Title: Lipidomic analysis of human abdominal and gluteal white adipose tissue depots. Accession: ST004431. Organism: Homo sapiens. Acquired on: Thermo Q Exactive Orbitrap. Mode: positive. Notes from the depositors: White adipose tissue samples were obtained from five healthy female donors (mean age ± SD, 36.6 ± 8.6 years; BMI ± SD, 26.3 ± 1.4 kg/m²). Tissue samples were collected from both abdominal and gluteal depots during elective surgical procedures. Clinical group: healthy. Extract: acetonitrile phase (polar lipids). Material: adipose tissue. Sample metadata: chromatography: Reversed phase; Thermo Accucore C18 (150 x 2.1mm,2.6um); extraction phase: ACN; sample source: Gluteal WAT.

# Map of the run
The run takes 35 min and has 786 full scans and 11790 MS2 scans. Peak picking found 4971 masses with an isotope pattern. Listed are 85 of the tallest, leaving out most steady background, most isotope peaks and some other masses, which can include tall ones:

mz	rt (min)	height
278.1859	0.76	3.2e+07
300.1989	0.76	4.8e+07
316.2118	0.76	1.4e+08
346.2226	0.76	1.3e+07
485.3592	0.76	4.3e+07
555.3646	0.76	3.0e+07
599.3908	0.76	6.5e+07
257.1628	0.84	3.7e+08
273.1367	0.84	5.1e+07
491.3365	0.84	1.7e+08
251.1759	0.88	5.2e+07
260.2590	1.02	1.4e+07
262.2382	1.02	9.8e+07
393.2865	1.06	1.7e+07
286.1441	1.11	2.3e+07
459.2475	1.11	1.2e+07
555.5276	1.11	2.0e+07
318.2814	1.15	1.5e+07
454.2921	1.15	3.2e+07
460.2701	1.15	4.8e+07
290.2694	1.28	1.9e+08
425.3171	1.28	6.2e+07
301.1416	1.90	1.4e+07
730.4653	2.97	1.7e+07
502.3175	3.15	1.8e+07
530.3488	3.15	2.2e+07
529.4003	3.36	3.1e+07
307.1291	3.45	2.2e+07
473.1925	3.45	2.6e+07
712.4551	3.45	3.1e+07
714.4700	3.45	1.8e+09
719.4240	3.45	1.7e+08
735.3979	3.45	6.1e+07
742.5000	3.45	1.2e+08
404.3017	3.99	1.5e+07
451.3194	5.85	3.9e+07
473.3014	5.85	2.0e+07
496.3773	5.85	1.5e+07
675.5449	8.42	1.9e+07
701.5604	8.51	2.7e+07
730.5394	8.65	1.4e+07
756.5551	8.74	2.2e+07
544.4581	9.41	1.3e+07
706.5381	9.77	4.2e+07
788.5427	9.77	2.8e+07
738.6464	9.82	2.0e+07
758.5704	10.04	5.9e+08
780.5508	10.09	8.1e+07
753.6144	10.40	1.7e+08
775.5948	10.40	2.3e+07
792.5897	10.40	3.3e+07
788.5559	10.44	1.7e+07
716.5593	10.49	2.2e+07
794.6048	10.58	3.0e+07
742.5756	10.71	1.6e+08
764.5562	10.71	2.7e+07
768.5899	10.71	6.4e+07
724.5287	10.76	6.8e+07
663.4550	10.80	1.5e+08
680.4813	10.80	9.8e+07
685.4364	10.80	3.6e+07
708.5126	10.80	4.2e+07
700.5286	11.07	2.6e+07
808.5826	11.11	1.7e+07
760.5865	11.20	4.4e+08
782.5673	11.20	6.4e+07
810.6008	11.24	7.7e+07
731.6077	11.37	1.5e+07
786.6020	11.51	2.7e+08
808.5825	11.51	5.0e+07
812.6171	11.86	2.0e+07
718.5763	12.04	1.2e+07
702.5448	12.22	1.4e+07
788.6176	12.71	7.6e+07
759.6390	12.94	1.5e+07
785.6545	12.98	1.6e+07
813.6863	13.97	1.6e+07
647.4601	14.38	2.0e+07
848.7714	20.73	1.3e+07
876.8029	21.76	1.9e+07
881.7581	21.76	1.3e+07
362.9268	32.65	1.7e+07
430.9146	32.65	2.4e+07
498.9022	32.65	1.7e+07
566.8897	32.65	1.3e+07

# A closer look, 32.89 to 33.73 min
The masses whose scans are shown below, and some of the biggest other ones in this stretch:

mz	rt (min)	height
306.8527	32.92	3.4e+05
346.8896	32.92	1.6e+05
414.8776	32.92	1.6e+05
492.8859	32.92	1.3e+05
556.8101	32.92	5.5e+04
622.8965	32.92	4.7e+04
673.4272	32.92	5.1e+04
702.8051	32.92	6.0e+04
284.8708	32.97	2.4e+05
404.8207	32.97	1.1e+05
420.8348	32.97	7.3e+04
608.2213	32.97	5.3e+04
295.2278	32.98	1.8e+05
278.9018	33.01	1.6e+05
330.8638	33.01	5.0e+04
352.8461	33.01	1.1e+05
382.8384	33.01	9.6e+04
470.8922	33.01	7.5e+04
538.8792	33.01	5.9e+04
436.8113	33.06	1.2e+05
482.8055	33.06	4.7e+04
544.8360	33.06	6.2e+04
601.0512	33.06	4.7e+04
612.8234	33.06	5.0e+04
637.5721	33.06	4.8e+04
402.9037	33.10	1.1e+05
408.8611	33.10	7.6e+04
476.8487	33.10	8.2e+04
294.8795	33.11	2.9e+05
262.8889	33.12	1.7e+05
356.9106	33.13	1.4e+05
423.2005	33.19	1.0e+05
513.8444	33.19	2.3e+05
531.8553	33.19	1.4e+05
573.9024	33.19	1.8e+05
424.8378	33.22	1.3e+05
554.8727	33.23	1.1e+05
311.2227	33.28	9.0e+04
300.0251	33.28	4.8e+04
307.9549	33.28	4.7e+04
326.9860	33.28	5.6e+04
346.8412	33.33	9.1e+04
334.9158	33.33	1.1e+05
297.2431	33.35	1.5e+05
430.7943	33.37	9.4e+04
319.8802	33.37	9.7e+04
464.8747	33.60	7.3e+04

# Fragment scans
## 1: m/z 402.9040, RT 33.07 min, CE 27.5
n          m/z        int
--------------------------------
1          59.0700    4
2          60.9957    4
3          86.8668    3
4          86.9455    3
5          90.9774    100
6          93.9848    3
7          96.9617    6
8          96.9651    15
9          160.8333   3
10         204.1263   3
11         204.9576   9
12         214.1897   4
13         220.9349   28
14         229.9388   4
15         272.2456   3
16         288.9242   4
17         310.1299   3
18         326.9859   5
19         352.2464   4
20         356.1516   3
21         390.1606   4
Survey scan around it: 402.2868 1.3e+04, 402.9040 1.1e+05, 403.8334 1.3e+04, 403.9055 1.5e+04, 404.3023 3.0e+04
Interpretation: Reads as inorganic or metal-containing ion. (p = 0.80)

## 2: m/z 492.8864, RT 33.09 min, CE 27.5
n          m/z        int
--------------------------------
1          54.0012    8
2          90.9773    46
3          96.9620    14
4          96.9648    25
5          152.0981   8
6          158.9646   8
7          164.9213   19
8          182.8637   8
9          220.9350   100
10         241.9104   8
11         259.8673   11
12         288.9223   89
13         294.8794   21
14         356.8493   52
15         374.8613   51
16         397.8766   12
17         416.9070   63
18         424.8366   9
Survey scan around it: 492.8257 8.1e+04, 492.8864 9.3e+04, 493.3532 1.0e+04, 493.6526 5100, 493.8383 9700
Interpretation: Reads as inorganic or metal-containing ion. (p = 0.80) The spectrum may be mixed.

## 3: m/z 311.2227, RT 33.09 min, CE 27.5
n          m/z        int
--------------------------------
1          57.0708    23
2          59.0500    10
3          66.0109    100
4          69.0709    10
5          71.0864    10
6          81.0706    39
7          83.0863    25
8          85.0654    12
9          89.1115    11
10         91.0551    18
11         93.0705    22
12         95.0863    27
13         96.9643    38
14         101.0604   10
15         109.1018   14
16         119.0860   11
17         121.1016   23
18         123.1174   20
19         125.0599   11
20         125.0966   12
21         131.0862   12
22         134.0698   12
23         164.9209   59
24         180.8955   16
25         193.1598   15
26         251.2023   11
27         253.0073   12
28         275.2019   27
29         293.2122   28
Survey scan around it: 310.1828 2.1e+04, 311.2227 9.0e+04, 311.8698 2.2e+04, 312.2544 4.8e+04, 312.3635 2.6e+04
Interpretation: Tentative composition C18H31O4+. (p = 0.89) The spectrum may be mixed.

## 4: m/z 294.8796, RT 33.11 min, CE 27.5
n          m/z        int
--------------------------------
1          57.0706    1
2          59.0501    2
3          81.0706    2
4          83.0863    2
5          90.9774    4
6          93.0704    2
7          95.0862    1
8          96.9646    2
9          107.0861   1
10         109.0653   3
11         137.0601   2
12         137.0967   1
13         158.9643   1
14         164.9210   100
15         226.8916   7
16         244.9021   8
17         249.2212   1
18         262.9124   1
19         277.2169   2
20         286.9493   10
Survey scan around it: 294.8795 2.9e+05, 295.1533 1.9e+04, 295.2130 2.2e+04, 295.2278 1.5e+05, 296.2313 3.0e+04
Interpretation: Reads as inorganic or metal-containing ion. A better scan would help confirm this. (p = 0.78)

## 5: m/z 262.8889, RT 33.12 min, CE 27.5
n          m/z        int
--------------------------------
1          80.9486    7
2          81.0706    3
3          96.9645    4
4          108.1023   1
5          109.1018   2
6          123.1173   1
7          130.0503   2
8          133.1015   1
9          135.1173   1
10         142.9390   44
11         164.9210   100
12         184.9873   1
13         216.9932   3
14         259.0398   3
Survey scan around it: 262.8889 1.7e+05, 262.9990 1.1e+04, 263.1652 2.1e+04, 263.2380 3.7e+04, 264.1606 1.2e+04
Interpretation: Reads as inorganic or metal-containing ion. (p = 0.80)

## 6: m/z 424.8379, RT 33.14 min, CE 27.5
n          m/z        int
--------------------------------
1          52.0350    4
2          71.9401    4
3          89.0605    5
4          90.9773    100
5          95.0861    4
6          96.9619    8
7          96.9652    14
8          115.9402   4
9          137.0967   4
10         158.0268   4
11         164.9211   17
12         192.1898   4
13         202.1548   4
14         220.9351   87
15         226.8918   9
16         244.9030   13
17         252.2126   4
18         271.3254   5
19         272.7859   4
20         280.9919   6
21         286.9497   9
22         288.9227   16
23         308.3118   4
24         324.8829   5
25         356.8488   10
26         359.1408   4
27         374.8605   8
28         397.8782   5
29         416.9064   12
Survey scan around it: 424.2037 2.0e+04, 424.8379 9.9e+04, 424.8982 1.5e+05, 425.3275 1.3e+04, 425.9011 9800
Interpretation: Reads as inorganic or metal-containing ion. (p = 0.80) The spectrum may be mixed.

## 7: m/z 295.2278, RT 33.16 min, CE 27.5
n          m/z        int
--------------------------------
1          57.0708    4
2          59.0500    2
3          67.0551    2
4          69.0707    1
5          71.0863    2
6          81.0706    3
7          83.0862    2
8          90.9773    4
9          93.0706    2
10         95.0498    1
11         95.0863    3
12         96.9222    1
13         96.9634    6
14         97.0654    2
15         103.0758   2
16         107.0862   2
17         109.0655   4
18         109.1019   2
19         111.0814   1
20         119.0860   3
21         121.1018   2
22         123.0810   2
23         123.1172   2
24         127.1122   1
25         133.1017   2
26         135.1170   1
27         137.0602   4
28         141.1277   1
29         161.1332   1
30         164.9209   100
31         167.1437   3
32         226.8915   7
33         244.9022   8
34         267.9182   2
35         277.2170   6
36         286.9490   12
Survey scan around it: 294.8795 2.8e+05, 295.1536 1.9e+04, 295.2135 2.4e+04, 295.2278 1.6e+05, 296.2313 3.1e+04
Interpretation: Likely formula C18H30O3 ([M+H]+, ion C18H31O3+). Some main peaks are unassigned, so the spectrum may be mixed. The spectrum may be mixed.

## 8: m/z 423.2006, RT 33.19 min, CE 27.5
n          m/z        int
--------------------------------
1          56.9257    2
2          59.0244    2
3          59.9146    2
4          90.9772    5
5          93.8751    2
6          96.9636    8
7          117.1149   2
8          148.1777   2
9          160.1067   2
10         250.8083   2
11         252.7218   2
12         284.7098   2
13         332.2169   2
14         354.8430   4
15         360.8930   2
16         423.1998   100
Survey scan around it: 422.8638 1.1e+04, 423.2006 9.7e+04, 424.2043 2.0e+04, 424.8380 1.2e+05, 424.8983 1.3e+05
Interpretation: Composition C20H32NaO8+; not identified further. Another ion of the same compound would help confirm this.

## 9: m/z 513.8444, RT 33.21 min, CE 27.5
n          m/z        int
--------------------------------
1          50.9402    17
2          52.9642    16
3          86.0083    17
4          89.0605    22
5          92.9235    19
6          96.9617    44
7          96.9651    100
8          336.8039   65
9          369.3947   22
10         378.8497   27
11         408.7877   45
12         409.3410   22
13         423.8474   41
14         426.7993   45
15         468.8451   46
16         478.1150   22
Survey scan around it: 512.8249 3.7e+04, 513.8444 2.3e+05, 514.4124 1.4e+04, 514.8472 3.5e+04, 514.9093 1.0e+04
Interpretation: Reads as inorganic or metal-containing ion. (p = 0.65)

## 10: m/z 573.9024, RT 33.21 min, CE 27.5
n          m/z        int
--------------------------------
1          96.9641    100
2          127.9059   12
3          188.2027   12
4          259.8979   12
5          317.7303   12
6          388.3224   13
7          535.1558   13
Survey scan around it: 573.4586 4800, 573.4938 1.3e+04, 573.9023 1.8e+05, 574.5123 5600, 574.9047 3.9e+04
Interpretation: Reads as inorganic or metal-containing ion. (p = 0.65)

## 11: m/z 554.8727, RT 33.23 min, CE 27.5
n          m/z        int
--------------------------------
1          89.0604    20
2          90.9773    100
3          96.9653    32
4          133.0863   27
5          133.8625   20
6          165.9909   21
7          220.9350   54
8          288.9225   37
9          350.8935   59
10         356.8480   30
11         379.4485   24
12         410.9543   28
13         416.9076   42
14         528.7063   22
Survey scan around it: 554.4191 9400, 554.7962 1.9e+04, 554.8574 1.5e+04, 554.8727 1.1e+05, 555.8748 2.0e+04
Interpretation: Reads as inorganic or metal-containing ion. (p = 0.80)

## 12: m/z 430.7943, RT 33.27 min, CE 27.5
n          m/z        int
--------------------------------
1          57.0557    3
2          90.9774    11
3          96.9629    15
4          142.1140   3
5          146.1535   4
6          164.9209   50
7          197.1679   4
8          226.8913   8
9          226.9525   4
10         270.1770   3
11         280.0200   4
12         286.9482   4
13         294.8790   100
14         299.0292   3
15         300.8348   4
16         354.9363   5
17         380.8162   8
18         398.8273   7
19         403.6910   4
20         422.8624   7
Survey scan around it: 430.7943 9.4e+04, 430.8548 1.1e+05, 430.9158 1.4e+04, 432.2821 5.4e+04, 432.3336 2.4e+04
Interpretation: Reads as inorganic or metal-containing ion. (p = 0.80) The spectrum may be mixed.

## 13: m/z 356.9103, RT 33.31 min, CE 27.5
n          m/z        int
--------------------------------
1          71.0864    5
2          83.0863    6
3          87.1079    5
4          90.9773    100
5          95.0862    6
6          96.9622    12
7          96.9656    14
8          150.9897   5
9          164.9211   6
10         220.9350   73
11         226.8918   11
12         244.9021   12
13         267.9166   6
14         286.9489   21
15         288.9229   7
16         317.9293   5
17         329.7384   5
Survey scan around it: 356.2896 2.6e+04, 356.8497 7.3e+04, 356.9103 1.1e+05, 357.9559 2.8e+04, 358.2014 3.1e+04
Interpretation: Reads as inorganic or metal-containing ion. A better scan would help confirm this. (p = 0.78) The spectrum may be mixed.

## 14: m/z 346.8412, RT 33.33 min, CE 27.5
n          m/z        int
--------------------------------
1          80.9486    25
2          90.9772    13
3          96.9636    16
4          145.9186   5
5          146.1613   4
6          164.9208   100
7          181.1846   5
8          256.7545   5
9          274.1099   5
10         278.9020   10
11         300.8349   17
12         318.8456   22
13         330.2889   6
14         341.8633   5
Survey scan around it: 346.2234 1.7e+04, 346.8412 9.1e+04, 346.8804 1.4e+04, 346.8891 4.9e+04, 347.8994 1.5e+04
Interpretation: Reads as inorganic or metal-containing ion. (p = 0.80)

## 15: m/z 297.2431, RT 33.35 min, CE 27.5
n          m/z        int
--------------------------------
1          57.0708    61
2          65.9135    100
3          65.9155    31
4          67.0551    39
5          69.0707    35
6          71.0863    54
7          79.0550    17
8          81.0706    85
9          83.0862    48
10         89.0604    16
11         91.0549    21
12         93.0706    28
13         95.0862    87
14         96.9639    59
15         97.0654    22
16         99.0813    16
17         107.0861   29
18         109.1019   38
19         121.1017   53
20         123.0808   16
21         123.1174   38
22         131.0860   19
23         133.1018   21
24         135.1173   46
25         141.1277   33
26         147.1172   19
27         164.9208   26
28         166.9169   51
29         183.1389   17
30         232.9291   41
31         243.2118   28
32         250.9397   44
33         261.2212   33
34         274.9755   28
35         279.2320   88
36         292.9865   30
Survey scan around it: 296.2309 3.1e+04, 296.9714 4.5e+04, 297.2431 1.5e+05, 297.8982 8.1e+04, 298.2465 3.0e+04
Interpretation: Composition C18H33O3+; not identified further. (p = 1.00)

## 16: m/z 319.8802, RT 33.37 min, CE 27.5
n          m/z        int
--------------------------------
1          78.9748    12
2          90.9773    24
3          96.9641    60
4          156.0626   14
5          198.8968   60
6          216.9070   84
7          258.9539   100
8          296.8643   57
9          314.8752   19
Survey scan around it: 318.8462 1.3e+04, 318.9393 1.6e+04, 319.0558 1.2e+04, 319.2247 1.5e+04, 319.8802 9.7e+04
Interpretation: Reads as inorganic or metal-containing ion. (p = 0.80)

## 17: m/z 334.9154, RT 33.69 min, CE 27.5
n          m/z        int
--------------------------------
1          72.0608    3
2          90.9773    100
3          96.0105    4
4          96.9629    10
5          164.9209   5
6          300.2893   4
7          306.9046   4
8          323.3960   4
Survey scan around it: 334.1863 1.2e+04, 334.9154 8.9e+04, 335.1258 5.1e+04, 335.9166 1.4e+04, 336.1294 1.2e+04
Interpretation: Reads as inorganic or metal-containing ion. (p = 0.80) The spectrum may be mixed.

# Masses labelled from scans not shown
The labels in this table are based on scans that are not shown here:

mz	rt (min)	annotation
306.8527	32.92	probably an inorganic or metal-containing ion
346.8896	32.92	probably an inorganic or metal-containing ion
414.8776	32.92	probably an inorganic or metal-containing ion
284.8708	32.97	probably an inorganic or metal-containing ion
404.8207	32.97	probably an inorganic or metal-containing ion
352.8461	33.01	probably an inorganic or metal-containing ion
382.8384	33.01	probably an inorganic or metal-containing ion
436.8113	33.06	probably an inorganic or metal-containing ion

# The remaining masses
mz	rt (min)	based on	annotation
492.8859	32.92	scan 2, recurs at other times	probably an inorganic or metal-containing ion (perhaps background, or a peak's tail)
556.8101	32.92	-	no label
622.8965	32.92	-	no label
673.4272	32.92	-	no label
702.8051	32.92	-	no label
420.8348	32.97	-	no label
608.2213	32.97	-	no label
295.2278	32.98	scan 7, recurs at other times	probably C18H30O3 [M+H]+ (the spectrum may be mixed) (perhaps background, or a peak's tail)
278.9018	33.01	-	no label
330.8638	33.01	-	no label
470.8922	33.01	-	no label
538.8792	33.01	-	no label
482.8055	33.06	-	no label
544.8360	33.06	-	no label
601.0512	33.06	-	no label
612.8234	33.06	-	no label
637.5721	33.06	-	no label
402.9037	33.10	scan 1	probably an inorganic or metal-containing ion
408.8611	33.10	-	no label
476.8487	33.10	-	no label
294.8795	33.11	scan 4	probably an inorganic or metal-containing ion
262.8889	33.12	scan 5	probably an inorganic or metal-containing ion
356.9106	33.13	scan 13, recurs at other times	probably an inorganic or metal-containing ion (perhaps background, or a peak's tail)
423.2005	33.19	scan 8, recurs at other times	probably C20H32NaO8+ (perhaps background, or a peak's tail)
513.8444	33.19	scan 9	probably an inorganic or metal-containing ion
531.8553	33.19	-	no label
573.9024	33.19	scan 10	probably an inorganic or metal-containing ion
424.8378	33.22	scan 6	probably an inorganic or metal-containing ion
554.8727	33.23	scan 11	probably an inorganic or metal-containing ion
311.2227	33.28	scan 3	tentatively C18H31O4+ (the spectrum may be mixed)
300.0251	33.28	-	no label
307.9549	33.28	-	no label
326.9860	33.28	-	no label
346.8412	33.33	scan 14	probably an inorganic or metal-containing ion
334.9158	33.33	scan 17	probably an inorganic or metal-containing ion
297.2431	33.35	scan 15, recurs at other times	C18H33O3+ (perhaps background, or a peak's tail)
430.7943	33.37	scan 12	probably an inorganic or metal-containing ion
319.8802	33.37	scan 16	probably an inorganic or metal-containing ion
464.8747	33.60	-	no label